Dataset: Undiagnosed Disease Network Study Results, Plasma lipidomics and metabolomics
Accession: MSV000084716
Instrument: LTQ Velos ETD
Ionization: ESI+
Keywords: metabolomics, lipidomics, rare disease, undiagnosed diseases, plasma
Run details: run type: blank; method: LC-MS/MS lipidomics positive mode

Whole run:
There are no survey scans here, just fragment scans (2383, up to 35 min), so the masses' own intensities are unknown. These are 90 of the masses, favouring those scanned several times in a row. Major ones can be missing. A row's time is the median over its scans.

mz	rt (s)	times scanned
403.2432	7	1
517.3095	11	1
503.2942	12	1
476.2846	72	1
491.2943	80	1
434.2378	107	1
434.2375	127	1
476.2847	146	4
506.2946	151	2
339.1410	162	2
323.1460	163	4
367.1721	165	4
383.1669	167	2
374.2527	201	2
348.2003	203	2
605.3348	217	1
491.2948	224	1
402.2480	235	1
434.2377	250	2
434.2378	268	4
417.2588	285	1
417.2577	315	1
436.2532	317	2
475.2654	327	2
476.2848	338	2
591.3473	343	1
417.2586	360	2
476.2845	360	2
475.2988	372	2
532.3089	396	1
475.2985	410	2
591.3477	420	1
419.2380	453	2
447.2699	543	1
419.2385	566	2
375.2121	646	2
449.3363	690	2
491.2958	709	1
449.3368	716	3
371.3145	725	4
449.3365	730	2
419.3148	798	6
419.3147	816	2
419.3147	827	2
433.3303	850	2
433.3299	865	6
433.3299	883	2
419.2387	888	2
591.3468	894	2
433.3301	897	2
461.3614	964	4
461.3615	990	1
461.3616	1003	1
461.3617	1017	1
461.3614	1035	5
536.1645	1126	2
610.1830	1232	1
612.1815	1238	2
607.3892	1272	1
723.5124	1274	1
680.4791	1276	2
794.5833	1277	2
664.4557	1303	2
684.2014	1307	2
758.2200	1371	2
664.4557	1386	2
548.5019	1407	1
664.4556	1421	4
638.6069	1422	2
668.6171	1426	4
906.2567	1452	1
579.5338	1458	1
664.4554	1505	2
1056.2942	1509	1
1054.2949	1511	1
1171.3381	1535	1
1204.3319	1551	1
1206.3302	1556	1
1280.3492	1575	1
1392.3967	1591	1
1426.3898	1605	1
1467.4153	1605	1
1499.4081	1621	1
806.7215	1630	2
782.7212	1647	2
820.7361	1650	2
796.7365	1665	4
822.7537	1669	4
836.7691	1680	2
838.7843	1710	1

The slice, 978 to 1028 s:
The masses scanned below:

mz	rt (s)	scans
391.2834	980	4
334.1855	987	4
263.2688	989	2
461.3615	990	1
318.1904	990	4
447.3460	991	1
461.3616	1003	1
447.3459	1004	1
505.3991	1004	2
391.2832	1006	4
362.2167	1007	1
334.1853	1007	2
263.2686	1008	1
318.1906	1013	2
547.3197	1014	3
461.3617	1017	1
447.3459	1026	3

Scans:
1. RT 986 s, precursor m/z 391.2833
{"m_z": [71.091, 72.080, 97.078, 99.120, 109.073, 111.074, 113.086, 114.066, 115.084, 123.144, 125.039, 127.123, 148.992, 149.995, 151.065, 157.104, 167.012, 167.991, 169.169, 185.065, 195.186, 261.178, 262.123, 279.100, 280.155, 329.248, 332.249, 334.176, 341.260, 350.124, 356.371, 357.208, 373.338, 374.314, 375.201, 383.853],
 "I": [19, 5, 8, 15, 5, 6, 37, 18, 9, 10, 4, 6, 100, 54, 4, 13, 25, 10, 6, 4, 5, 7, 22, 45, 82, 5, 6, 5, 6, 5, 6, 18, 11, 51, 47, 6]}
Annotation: Best ion formula, uncertain: C24H39O4+. This scan alone may not settle the call. Much of the strong signal is not assigned to this ion.

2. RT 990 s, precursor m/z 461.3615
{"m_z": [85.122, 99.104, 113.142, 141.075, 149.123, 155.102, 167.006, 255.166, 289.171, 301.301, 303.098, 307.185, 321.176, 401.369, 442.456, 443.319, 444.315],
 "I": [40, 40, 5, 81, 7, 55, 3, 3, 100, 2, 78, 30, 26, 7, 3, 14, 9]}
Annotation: Best ion formula, uncertain: C29H49O4+. This scan alone may not settle the call. Much of the strong signal is not assigned to this ion.

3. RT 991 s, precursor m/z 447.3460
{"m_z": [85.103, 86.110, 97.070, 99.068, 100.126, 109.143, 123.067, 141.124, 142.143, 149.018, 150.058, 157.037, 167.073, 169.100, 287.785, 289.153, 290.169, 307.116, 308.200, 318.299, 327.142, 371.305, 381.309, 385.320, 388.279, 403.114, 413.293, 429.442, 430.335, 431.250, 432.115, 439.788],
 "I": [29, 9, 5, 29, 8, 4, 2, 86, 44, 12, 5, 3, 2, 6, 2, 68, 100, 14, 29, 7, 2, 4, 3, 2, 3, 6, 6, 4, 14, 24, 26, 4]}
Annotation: Best ion formula, uncertain: C28H47O4+. Much of the strong signal is not assigned to this ion.

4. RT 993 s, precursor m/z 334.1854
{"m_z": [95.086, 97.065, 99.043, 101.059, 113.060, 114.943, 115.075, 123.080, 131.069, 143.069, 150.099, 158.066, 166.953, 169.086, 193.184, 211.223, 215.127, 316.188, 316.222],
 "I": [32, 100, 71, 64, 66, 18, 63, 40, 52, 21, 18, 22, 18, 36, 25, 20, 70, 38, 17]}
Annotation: Best ion formula, uncertain: C15H28NO7+. The call may need more than this one scan. (p = 0.79).
Peaks: 95.086 C7H11+; 97.065 C6H9O+; 99.043 C5H7O2+; 101.059 C5H9O2+; 113.060 C6H9O2+; 115.075 C6H11O2+; 123.080 C8H11O+; 131.069 C6H11O3+; 143.069 C7H11O3+; 169.086 C9H13O3+; 215.127 C11H19O4+

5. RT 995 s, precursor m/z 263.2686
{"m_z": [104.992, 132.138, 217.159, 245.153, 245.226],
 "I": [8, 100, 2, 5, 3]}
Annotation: Best ion formula, uncertain: C14H35N2O2+. (p = 0.74).
Peaks: 132.138 C7H18NO+

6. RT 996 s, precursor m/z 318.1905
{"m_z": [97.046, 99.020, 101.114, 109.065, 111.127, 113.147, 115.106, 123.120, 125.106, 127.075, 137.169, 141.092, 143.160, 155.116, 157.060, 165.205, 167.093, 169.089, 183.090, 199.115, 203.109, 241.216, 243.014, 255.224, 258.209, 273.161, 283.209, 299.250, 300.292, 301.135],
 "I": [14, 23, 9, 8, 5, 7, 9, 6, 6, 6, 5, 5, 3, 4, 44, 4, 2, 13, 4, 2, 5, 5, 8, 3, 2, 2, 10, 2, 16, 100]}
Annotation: The ion is C15H28NO6+. This scan alone may not settle the call. Much of the strong signal is not assigned to this ion.

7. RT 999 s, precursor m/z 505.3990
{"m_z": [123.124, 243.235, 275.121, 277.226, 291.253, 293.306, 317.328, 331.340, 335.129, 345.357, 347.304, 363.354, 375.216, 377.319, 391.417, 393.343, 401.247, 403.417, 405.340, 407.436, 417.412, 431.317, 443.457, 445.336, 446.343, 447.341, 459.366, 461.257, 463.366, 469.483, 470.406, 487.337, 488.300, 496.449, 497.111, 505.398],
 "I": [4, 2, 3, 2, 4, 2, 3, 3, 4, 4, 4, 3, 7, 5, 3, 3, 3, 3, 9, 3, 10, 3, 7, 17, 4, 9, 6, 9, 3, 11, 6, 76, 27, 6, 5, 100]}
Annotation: Best ion formula, uncertain: C30H53N2O4+. This scan alone may not settle the call.

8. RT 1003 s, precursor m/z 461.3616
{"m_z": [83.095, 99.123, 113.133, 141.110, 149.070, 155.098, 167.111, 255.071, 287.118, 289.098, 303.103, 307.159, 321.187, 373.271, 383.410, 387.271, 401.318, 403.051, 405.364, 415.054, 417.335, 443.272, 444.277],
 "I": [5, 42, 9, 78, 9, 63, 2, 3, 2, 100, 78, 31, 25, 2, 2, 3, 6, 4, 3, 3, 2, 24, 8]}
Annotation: Best ion formula, uncertain: C29H49O4+. This scan alone may not settle the call. Much of the strong signal is not assigned to this ion.

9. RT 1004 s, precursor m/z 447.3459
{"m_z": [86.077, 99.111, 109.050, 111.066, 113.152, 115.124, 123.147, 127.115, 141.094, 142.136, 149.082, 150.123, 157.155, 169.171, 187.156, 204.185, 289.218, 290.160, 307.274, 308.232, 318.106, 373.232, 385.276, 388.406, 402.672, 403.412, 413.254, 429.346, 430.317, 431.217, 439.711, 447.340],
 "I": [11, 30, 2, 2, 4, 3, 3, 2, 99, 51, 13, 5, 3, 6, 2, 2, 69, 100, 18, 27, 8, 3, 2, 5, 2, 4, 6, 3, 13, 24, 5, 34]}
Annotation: Best ion formula, uncertain: C28H47O4+. This scan alone may not settle the call. Much of the strong signal is not assigned to this ion.

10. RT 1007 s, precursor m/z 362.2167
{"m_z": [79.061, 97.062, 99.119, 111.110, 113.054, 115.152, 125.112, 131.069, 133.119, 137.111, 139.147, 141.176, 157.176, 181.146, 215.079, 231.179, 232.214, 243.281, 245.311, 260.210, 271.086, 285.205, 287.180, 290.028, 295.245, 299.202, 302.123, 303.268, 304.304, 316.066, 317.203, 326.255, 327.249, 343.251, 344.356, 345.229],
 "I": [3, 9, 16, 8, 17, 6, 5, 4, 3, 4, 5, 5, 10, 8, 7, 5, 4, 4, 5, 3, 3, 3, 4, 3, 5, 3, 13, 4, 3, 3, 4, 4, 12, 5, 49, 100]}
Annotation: The ion is C17H32NO7+. This scan alone may not settle the call. Much of the strong signal is not assigned to this ion.

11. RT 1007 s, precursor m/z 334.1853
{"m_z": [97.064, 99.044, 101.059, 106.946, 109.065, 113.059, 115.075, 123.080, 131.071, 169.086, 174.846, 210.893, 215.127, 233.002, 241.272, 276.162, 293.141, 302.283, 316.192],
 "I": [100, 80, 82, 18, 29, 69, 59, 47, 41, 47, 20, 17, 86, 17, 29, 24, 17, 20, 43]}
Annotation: Best ion formula, uncertain: C15H28NO7+. The call may need more than this one scan. (p = 0.80).
Peaks: 97.064 C6H9O+; 99.044 C5H7O2+; 101.059 C5H9O2+; 109.065 C7H9O+; 113.059 C6H9O2+; 115.075 C6H11O2+; 123.080 C8H11O+; 131.071 C6H11O3+; 169.086 C9H13O3+; 215.127 C11H19O4+

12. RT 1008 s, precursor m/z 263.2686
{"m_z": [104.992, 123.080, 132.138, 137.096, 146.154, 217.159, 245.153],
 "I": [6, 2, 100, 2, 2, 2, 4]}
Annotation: Best ion formula, uncertain: C14H35N2O2+. (p = 0.74).
Peaks: 132.138 C7H18NO+

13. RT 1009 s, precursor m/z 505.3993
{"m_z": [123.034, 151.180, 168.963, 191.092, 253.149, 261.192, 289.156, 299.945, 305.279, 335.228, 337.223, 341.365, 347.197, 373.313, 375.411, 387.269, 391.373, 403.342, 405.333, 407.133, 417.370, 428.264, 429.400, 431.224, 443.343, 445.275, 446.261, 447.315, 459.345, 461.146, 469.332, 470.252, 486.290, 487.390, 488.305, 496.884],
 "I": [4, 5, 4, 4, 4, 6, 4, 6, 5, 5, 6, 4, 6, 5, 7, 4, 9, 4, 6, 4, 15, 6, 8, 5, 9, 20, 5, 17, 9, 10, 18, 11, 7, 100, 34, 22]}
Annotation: Best ion formula, uncertain: C30H53N2O4+.

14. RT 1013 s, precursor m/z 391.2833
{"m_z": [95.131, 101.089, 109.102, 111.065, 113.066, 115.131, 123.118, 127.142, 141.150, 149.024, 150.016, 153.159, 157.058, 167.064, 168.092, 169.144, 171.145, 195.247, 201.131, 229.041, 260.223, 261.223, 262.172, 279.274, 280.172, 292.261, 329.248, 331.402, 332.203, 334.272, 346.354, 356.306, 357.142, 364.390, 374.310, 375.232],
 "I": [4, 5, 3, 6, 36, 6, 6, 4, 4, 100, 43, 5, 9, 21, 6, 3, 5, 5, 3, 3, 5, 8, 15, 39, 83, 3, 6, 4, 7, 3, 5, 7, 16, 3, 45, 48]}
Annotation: Ion C24H39O4+, likely [M+H]+ of C24H38O4; structure open. Much of the strong signal is not assigned to this ion.

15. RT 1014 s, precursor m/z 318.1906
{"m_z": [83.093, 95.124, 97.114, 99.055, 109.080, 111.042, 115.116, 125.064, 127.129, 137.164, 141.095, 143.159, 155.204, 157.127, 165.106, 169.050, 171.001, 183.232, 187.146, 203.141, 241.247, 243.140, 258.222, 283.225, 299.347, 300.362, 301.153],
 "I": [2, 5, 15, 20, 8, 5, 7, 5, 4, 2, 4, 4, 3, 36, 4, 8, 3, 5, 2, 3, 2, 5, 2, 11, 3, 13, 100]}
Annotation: The ion is C15H28NO6+. This scan alone may not settle the call.

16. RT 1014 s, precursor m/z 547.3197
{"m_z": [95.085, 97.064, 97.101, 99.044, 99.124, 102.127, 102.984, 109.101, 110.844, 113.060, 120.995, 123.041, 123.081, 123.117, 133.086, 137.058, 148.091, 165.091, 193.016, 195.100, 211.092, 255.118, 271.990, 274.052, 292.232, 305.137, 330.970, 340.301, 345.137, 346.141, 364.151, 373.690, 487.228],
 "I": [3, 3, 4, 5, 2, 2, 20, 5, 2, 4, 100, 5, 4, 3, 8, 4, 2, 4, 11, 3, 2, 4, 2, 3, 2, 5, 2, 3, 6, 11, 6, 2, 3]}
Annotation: Fragments with one fitting formula: 133.086 C6H13O3+, 99.044 C5H7O2+.

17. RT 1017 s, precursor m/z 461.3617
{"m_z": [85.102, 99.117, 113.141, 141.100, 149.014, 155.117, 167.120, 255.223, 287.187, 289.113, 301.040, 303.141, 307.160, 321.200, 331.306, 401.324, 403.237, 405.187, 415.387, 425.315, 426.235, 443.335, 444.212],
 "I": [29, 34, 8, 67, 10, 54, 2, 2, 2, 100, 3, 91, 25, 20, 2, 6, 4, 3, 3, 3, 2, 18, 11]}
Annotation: Best ion formula, uncertain: C29H49O4+. This scan alone may not settle the call. Much of the strong signal is not assigned to this ion.

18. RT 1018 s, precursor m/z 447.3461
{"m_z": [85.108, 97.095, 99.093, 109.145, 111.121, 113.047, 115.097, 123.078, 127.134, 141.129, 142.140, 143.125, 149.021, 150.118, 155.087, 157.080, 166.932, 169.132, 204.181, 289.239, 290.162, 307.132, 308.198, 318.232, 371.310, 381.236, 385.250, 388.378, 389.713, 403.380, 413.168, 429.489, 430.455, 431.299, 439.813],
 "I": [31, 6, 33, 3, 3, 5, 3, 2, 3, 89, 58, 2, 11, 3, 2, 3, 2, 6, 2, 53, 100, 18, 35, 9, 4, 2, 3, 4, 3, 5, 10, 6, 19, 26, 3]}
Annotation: Best ion formula, uncertain: C28H47O4+. Much of the strong signal is not assigned to this ion.

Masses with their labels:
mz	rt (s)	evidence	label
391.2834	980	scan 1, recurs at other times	tentatively C24H39O4+ (the spectrum may be mixed) (perhaps background, or a peak's tail)
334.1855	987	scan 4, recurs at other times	tentatively C15H28NO7+ (perhaps background, or a peak's tail)
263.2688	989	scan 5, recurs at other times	tentatively C14H35N2O2+ (perhaps background, or a peak's tail)
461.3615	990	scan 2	tentatively C29H49O4+ (the spectrum may be mixed)
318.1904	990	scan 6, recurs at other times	probably C15H28NO6+ (the spectrum may be mixed) (perhaps background, or a peak's tail)
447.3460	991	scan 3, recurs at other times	tentatively C28H47O4+ (the spectrum may be mixed) (perhaps background, or a peak's tail)
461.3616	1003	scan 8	tentatively C29H49O4+ (the spectrum may be mixed)
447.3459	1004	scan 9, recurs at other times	tentatively C28H47O4+ (the spectrum may be mixed) (perhaps background, or a peak's tail)
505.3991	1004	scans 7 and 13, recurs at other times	tentatively C30H53N2O4+ (perhaps background, or a peak's tail)
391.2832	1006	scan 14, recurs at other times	probably C24H38O4 [M+H]+ (the spectrum may be mixed) (perhaps background, or a peak's tail)
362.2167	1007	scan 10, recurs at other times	probably C17H32NO7+ (the spectrum may be mixed) (perhaps background, or a peak's tail)
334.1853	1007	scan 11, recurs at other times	tentatively C15H28NO7+ (perhaps background, or a peak's tail)
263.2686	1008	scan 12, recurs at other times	tentatively C14H35N2O2+ (perhaps background, or a peak's tail)
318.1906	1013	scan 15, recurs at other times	probably C15H28NO6+ (perhaps background, or a peak's tail)
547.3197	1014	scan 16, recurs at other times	unknown (perhaps background, or a peak's tail)
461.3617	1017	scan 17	tentatively C29H49O4+ (the spectrum may be mixed)
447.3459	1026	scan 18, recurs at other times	tentatively C28H47O4+ (the spectrum may be mixed) (perhaps background, or a peak's tail)